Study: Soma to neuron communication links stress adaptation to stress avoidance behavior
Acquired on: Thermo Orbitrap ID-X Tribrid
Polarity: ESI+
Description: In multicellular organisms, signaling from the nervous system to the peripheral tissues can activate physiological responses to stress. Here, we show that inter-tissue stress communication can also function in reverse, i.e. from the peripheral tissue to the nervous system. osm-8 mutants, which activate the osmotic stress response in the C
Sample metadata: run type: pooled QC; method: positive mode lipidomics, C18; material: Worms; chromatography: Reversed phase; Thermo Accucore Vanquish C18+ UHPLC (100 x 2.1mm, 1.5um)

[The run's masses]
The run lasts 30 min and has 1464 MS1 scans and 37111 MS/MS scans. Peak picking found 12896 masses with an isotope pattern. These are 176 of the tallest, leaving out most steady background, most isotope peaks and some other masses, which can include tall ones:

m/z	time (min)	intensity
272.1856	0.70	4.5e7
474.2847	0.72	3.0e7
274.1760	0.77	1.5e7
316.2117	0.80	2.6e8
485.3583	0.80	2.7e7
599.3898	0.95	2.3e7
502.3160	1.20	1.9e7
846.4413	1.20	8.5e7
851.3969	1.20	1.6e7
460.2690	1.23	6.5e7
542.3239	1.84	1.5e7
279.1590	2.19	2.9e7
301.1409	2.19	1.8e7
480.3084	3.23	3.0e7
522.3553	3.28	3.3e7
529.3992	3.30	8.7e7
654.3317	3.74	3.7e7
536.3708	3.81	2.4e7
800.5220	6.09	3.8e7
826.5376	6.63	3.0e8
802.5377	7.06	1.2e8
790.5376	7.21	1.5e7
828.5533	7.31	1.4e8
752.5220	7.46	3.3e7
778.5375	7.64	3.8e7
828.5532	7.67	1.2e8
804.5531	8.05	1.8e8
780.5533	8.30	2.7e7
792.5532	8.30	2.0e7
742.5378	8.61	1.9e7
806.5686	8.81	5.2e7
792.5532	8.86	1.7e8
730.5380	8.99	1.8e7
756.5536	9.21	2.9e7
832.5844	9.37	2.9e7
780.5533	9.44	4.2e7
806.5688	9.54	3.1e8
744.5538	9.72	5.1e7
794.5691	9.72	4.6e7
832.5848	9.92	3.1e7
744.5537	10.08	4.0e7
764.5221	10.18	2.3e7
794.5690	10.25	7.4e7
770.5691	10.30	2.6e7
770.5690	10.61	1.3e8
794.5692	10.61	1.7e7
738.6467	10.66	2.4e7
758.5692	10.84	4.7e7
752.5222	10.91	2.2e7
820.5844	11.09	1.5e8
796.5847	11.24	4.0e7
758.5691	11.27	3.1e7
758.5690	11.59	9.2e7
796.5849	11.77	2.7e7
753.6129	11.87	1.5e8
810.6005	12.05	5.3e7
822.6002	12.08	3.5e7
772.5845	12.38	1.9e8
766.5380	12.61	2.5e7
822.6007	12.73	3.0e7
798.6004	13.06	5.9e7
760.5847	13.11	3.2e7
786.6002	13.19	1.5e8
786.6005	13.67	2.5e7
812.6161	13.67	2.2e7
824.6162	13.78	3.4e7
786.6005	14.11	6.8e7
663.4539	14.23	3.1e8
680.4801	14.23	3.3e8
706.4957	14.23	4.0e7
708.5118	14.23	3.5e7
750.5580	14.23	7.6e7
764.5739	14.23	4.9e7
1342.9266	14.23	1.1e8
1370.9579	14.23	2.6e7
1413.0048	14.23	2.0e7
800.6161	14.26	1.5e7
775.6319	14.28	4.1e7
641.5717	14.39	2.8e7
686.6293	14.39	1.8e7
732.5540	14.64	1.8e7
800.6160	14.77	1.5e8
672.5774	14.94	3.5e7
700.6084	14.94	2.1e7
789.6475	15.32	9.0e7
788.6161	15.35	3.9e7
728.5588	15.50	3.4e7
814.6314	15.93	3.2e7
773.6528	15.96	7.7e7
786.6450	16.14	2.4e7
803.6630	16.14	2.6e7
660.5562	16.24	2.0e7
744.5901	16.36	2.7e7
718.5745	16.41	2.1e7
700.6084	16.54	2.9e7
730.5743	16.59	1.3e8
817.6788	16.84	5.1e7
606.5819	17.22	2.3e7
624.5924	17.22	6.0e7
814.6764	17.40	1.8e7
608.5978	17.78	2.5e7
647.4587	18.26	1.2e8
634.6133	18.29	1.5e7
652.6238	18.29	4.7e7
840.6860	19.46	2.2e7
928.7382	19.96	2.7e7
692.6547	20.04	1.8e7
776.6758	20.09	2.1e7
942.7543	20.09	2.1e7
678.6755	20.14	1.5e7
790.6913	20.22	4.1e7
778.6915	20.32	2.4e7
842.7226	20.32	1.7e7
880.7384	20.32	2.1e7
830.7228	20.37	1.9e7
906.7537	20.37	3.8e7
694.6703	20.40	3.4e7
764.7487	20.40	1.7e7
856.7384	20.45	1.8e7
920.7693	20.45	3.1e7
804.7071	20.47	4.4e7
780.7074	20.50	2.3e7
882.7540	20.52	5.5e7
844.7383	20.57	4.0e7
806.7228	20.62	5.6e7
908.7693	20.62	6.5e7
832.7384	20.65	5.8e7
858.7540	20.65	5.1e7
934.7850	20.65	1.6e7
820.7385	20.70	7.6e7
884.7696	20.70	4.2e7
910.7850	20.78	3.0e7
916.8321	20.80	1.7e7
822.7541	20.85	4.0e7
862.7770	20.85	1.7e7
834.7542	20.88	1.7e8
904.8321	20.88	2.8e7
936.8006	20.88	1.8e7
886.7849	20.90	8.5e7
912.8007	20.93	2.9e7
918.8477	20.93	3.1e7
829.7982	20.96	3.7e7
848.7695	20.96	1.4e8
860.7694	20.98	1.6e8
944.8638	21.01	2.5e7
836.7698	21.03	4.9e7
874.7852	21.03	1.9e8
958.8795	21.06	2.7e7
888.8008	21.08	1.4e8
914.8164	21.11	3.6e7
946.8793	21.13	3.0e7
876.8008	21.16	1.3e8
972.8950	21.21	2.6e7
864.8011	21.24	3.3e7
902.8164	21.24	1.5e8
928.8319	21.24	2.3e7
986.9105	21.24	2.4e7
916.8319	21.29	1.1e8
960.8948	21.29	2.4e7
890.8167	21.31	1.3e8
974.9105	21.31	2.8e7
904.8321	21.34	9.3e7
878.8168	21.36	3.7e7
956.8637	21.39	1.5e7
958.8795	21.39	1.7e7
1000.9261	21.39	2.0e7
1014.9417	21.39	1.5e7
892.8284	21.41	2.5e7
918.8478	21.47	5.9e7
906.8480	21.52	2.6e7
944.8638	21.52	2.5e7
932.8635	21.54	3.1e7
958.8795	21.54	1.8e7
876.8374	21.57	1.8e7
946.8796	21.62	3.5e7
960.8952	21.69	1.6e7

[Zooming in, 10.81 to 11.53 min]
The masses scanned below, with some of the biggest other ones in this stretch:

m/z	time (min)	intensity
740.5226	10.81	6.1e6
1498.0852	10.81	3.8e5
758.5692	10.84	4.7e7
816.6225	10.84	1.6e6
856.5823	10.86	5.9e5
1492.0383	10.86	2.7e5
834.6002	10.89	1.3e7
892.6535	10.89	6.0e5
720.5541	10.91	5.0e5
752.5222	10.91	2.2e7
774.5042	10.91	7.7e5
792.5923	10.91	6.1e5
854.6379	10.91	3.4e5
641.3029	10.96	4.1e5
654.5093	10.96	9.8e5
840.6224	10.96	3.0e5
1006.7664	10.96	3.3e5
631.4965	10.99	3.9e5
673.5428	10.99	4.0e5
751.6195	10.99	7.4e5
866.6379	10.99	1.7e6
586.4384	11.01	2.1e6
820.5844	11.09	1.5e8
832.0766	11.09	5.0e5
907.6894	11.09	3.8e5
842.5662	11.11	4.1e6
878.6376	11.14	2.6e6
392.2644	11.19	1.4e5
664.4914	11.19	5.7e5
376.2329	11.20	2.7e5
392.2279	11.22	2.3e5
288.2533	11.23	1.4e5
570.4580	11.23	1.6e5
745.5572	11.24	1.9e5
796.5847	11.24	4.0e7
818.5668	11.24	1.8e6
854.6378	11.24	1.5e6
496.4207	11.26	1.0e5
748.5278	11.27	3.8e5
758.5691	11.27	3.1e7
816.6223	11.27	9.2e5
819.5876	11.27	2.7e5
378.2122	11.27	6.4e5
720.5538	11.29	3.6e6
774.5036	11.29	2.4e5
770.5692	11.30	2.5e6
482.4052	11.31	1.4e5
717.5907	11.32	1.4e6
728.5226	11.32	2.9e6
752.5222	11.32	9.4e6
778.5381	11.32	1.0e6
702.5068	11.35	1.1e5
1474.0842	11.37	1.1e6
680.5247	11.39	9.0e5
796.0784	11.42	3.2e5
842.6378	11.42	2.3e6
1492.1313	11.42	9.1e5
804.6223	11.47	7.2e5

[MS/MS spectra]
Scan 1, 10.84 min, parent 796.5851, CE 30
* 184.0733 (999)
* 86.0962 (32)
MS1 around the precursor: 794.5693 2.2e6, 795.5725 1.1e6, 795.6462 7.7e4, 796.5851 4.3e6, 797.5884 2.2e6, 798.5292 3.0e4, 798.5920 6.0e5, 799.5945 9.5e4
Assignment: Ion formula probably C45H83NO8P+.
Peaks: m/z 184.0733 C5H15NO4P+

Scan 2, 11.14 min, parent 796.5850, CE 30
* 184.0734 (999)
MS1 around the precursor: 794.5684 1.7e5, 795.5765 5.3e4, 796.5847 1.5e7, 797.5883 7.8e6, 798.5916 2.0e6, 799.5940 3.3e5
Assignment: Ion formula probably C45H83NO8P+.
Peaks: m/z 184.0734 C5H15NO4P+

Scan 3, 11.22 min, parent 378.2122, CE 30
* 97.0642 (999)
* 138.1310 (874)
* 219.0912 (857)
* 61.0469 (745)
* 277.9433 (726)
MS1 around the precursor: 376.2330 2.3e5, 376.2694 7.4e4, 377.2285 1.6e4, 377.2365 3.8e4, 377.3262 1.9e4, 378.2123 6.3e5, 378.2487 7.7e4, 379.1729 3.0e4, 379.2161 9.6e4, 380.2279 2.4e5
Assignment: Ion formula probably C17H32NO8+. This scan alone may not settle the call. Some main peaks are unassigned, so the spectrum may be mixed.

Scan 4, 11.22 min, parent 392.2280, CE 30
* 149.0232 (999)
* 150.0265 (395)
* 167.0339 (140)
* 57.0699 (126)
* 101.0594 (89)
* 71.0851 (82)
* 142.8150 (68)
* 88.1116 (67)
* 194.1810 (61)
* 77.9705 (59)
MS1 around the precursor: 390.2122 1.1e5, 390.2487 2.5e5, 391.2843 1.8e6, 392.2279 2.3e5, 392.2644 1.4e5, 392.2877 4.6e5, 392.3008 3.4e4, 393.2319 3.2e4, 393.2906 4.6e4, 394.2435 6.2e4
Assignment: Ion formula probably C18H34NO8+. This spectrum alone may not be enough to confirm it. The spectrum may be mixed.
Peaks: m/z 57.0699 C4H9+ | m/z 71.0851 C5H11+ | m/z 101.0594 C5H9O2+ | m/z 149.0232 C8H5O3+ | m/z 167.0339 C8H7O4+

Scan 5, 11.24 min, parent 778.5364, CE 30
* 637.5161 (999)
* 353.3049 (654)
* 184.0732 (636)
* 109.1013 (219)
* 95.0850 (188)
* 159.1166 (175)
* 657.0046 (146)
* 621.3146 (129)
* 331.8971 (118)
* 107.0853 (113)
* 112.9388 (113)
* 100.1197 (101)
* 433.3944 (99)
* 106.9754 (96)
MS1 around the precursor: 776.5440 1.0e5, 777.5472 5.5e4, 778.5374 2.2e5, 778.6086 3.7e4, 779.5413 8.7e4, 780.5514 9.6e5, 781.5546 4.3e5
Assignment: The ion is C44H77NO8P+. Class: Glycerophospholipids.
Peaks: m/z 95.0850 C7H11+ | m/z 107.0853 C8H11+ | m/z 109.1013 C8H13+ | m/z 159.1166 C12H15+ | m/z 184.0732 C5H15NO4P+ | m/z 353.3049 C22H41O3+

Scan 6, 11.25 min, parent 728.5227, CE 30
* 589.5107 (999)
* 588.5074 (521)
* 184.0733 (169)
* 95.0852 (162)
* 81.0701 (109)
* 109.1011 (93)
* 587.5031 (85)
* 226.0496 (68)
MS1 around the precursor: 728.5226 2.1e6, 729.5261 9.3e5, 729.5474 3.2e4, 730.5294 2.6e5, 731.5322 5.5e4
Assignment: Ion formula probably C40H75NO8P+. Class: Glycerophospholipids.
Peaks: m/z 81.0701 C6H9+ | m/z 95.0852 C7H11+ | m/z 109.1011 C8H13+ | m/z 184.0733 C5H15NO4P+ | m/z 226.0496 C13H8NO3+ | m/z 587.5031 C38H67O4+

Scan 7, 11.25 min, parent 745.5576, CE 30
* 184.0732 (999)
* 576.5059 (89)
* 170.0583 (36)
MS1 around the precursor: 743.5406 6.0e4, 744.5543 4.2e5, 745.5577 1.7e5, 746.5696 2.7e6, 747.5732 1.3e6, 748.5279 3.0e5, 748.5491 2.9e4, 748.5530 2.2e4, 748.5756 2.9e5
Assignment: Tentatively CCCCCCC=CCCCCCCCC(=O)OCC(COP(=O)(O)OCCN(C)C)OC(=O)CCCCCCCCC=CCCCCCCC or a related isomer (C41H78NO8P, [M+H]+). Class: Glycerophospholipids. What was isolated is the M+1 isotope of that ion.

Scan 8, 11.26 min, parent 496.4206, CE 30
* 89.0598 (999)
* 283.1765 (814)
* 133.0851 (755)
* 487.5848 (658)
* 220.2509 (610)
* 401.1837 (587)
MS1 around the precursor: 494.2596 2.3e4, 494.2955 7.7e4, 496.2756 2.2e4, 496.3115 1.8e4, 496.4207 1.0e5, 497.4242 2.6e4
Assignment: Ion formula probably C26H58NO7+.

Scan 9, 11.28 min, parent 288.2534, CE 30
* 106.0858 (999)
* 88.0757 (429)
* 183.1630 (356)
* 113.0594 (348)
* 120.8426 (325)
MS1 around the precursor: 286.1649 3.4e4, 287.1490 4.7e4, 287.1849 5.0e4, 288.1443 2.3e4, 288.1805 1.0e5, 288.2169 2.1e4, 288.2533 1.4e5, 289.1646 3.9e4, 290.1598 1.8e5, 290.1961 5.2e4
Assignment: Tentatively Lauryl diethanolamide, CCCCCCCCCCCC(=O)N(CCO)CCO or a related isomer (C16H33NO3, [M+H]+). The spectrum may be mixed.
Peaks: m/z 88.0757 C4H10NO+ | m/z 106.0858 C4H12NO2+ | m/z 113.0594 C6H9O2+
Candidates for C16H33NO3 [M+H]+, with the chance of each: Lauryl diethanolamide, CCCCCCCCCCCC(=O)N(CCO)CCO 0.32 | other 0.68

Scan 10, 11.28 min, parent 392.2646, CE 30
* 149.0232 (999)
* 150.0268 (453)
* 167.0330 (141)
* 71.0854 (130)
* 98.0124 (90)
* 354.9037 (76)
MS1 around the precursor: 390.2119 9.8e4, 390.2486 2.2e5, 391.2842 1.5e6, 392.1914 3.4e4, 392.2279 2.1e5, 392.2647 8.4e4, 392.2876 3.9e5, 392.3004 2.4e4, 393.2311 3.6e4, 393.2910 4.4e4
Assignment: Ion formula probably C19H38NO7+. Another ion of the same compound would help confirm this. The spectrum may be mixed.
Peaks: m/z 71.0854 C5H11+ | m/z 149.0232 C8H5O3+ | m/z 167.0330 C8H7O4+

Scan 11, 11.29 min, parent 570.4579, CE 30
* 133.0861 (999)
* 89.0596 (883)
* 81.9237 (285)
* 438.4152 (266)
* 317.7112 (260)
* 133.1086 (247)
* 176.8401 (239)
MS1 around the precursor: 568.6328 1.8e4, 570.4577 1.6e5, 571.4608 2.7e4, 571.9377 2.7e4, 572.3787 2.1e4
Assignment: The ion is C29H64NO9+. Class: Organooxygen compounds. This scan alone may not settle the call.
Peaks: m/z 89.0596 C4H9O2+ | m/z 133.0861 C6H13O3+

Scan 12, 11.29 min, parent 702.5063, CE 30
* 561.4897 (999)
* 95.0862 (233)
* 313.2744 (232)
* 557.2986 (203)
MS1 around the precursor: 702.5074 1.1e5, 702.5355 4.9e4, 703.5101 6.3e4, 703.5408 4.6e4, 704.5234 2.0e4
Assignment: The ion is C38H73NO8P+.

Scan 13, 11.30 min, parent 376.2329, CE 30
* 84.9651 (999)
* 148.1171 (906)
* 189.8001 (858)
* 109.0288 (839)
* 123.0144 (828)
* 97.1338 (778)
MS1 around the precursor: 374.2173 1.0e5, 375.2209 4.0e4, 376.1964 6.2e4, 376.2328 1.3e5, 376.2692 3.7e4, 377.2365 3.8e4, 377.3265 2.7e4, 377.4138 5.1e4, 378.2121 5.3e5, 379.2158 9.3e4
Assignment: Ion formula probably C18H34NO7+. This scan alone may not settle the call. Some main peaks are unassigned, so the spectrum may be mixed.

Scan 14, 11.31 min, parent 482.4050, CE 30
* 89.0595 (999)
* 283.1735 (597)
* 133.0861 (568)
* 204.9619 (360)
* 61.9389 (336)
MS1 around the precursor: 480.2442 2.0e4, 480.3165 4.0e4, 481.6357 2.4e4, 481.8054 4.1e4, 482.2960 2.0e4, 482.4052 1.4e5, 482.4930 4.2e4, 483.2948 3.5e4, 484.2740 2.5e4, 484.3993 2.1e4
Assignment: Likely formula C25H52O7 ([M+NH4]+, ion C25H56NO7+). Class: Organooxygen compounds. This scan alone may not settle the call.
Candidates for C25H52O7 [M+NH4]+, with the chance of each: CCCCCCCCCCCCCOCCOCCOCCOCCOCCOCCO 0.25 | CCCCCCCCCCCC(C)OCCOCCOCCOCCOCCOCCO (in silico) 0.05 | other 0.70

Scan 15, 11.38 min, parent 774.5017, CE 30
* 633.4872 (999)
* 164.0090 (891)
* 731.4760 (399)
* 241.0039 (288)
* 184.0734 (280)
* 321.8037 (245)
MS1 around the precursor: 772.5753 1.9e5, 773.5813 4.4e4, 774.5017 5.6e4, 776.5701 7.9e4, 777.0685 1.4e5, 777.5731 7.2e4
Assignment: The ion is C42H74NNaO8P+. Class: Glycerophospholipids. Another ion of the same compound would help confirm this.
Peaks: m/z 164.0090 C2H8NNaO4P+ | m/z 633.4872 C38H68NO4P+•

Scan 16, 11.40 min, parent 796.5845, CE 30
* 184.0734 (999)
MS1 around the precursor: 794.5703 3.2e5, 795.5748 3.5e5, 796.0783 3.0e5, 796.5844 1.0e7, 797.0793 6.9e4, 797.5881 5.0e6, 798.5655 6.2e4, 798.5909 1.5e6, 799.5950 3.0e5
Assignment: Ion formula probably C45H83NO8P+.
Peaks: m/z 184.0734 C5H15NO4P+

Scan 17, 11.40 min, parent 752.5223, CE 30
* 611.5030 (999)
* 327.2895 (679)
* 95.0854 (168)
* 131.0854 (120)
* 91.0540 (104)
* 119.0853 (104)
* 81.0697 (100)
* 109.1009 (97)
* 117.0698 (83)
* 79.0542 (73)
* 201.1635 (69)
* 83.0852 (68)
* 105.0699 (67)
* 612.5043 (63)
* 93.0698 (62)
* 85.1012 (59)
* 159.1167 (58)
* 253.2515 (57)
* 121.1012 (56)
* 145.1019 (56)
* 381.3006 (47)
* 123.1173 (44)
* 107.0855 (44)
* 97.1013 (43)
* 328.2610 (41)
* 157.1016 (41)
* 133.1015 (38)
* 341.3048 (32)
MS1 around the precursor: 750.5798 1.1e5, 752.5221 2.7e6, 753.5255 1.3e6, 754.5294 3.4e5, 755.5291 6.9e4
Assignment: Lipid: PE 37:5 (C42H74NO8P, [M+H]+).
Peaks: m/z 79.0542 C6H7+ | m/z 81.0697 C6H9+ | m/z 83.0852 C6H11+ | m/z 85.1012 C6H13+ | m/z 91.0540 C7H7+ | m/z 93.0698 C7H9+ | m/z 95.0854 C7H11+ | m/z 97.1013 C7H13+ | m/z 105.0699 C8H9+ | m/z 107.0855 C8H11+ | m/z 109.1009 C8H13+ | m/z 117.0698 C9H9+ | m/z 119.0853 C9H11+ | m/z 121.1012 C9H13+ | m/z 123.1173 C9H15+ | m/z 131.0854 C10H11+ | m/z 145.1019 C11H13+ | m/z 157.1016 C12H13+ | m/z 159.1167 C12H15+ | m/z 201.1635 C15H21+ | m/z 253.2515 C17H33O+ | m/z 327.2895 C20H39O3+ | m/z 611.5030 C40H67O4+

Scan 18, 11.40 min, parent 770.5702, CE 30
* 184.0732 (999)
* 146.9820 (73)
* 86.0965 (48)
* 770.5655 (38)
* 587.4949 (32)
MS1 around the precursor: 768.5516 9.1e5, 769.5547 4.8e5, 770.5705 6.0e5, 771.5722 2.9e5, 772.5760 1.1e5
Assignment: Likely formula C43H80NO8P ([M+H]+, ion C43H81NO8P+). Class: Glycerophospholipids.
Peaks: m/z 86.0965 C5H12N+ | m/z 184.0732 C5H15NO4P+ | m/z 770.5655 C43H81NO8P+ precursor

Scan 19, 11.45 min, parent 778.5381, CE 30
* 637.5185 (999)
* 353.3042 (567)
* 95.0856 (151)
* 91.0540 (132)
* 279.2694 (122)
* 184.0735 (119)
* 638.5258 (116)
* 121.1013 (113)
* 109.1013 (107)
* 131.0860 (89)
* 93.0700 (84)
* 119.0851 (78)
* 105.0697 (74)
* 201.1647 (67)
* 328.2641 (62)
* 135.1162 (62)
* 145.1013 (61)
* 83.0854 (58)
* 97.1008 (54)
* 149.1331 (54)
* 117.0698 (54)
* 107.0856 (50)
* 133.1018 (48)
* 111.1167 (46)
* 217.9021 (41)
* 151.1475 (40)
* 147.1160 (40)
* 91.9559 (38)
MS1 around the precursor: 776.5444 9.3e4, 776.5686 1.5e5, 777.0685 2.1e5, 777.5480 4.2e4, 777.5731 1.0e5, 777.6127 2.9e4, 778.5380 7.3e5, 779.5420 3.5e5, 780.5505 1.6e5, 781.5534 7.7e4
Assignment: The ion is C44H77NO8P+. Class: Glycerophospholipids.
Peaks: m/z 83.0854 C6H11+ | m/z 91.0540 C7H7+ | m/z 93.0700 C7H9+ | m/z 95.0856 C7H11+ | m/z 97.1008 C7H13+ | m/z 105.0697 C8H9+ | m/z 107.0856 C8H11+ | m/z 109.1013 C8H13+ | m/z 111.1167 C8H15+ | m/z 117.0698 C9H9+ | m/z 119.0851 C9H11+ | m/z 121.1013 C9H13+ | m/z 131.0860 C10H11+ | m/z 133.1018 C10H13+ | m/z 135.1162 C10H15+ | m/z 145.1013 C11H13+ | m/z 149.1331 C11H17+ | m/z 184.0735 C5H15NO4P+ | m/z 353.3042 C22H41O3+ | m/z 637.5185 C42H69O4+ | m/z 638.5258 C38H73NO4P+

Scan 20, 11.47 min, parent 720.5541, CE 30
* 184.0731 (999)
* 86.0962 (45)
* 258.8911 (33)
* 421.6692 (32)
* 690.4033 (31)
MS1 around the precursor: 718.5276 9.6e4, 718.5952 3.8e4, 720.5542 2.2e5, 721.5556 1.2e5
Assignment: Lipid: PC 31:0 (C39H78NO8P, [M+H]+). Sum composition; the individual chains are not resolved.
Peaks: m/z 86.0962 C5H12N+ | m/z 184.0731 C5H15NO4P+

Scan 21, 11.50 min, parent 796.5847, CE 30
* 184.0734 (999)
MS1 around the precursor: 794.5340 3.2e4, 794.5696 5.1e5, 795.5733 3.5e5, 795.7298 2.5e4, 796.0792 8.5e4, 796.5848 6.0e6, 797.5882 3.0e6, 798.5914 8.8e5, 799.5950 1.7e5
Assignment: Likely formula C45H82NO8P ([M+H]+, ion C45H83NO8P+). Class: Glycerophospholipids.
Peaks: m/z 184.0734 C5H15NO4P+

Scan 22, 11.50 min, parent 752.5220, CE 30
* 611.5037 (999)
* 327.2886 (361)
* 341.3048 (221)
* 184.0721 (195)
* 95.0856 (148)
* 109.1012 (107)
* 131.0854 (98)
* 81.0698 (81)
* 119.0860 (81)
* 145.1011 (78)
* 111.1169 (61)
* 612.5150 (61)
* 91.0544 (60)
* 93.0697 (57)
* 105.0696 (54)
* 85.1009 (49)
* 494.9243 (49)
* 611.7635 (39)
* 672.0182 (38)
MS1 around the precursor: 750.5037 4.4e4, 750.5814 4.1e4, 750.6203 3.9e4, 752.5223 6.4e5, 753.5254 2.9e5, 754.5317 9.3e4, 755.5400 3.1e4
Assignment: The ion is C42H75NO8P+. Class: Glycerophospholipids.
Peaks: m/z 81.0698 C6H9+ | m/z 85.1009 C6H13+ | m/z 91.0544 C7H7+ | m/z 93.0697 C7H9+ | m/z 95.0856 C7H11+ | m/z 105.0696 C8H9+ | m/z 109.1012 C8H13+ | m/z 111.1169 C8H15+ | m/z 119.0860 C9H11+ | m/z 131.0854 C10H11+ | m/z 145.1011 C11H13+ | m/z 184.0721 C5H15NO4P+ | m/z 327.2886 C20H39O3+ | m/z 341.3048 C21H41O3+ | m/z 611.5037 C40H67O4+

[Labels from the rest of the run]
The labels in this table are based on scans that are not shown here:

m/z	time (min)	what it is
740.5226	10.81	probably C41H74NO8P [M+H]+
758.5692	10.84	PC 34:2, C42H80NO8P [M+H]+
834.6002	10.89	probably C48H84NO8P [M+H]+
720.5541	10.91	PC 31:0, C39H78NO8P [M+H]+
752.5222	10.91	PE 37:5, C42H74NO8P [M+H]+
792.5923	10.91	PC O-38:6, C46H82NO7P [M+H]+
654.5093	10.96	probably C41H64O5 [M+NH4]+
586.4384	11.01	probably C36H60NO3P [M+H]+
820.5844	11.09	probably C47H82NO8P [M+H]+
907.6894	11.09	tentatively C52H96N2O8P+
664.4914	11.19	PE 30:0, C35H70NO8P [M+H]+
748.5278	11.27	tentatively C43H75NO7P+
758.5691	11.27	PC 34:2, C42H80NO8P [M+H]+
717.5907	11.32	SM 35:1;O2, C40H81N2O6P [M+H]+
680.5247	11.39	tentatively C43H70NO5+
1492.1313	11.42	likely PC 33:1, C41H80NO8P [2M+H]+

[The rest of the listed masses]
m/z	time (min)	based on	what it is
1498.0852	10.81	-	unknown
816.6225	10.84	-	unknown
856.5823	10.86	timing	probably [M+Na]+ of the molecule that gives 834.6002 (C48H84NO8P)
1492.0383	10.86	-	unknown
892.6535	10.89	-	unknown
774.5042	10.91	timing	probably [M+Na]+ of the molecule that gives 752.5222 (PE 37:5)
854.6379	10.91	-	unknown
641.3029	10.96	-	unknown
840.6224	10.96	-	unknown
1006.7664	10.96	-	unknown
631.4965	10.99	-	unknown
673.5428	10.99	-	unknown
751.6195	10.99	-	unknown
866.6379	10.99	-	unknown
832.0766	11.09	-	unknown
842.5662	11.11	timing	probably [M+Na]+ of the molecule that gives 820.5844 (C47H82NO8P)
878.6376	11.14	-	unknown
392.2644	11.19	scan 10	tentatively C19H38NO7+ (the spectrum may be mixed)
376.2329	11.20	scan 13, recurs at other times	tentatively C18H34NO7+ (the spectrum may be mixed) (perhaps background, or a peak's tail)
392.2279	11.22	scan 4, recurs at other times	tentatively C18H34NO8+ (the spectrum may be mixed) (perhaps background, or a peak's tail)
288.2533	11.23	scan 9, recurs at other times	tentatively Lauryl diethanolamide or an isomer, C16H33NO3 [M+H]+ (the spectrum may be mixed), usually a lab contaminant (perhaps background, or a peak's tail)
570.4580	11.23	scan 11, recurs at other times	probably C29H64NO9+ (perhaps background, or a peak's tail)
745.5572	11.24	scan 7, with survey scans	probably an isotope peak of 744.5541
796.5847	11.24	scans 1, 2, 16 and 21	probably C45H82NO8P [M+H]+
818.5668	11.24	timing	probably [M+Na]+ of the molecule that gives 796.5847 (C45H82NO8P)
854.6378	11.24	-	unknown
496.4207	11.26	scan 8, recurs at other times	tentatively C26H58NO7+ (perhaps background, or a peak's tail)
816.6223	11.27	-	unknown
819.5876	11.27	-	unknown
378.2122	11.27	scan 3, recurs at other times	tentatively C17H32NO8+ (the spectrum may be mixed) (perhaps background, or a peak's tail)
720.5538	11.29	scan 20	PC 31:0, C39H78NO8P [M+H]+
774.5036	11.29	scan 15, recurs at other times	probably C42H74NNaO8P+ (perhaps background, or a peak's tail)
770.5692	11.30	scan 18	probably C43H80NO8P [M+H]+
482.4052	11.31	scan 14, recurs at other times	probably C25H52O7 [M+NH4]+ (perhaps background, or a peak's tail)
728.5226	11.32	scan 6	tentatively C40H75NO8P+
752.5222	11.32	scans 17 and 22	PE 37:5, C42H74NO8P [M+H]+
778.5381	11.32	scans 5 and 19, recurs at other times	C44H77NO8P+ (perhaps background, or a peak's tail)
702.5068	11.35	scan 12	probably C38H73NO8P+
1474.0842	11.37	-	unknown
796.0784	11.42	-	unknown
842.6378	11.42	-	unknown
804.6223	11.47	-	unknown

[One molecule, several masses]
- At 10.89 min, 2 masses probably come from one molecule, C48H84NO8P: 834.6002 [M+H]+ and 856.5823 [M+Na]+.
- At 10.91 min, 2 masses probably come from one molecule, PE 37:5 (C42H74NO8P): 752.5222 [M+H]+ and 774.5042 [M+Na]+.
- At 11.09 min, 2 masses probably come from one molecule, C47H82NO8P: 820.5844 [M+H]+ and 842.5662 [M+Na]+.
- At 11.24 min, 2 masses probably come from one molecule, C45H82NO8P: 796.5847 [M+H]+ and 818.5668 [M+Na]+.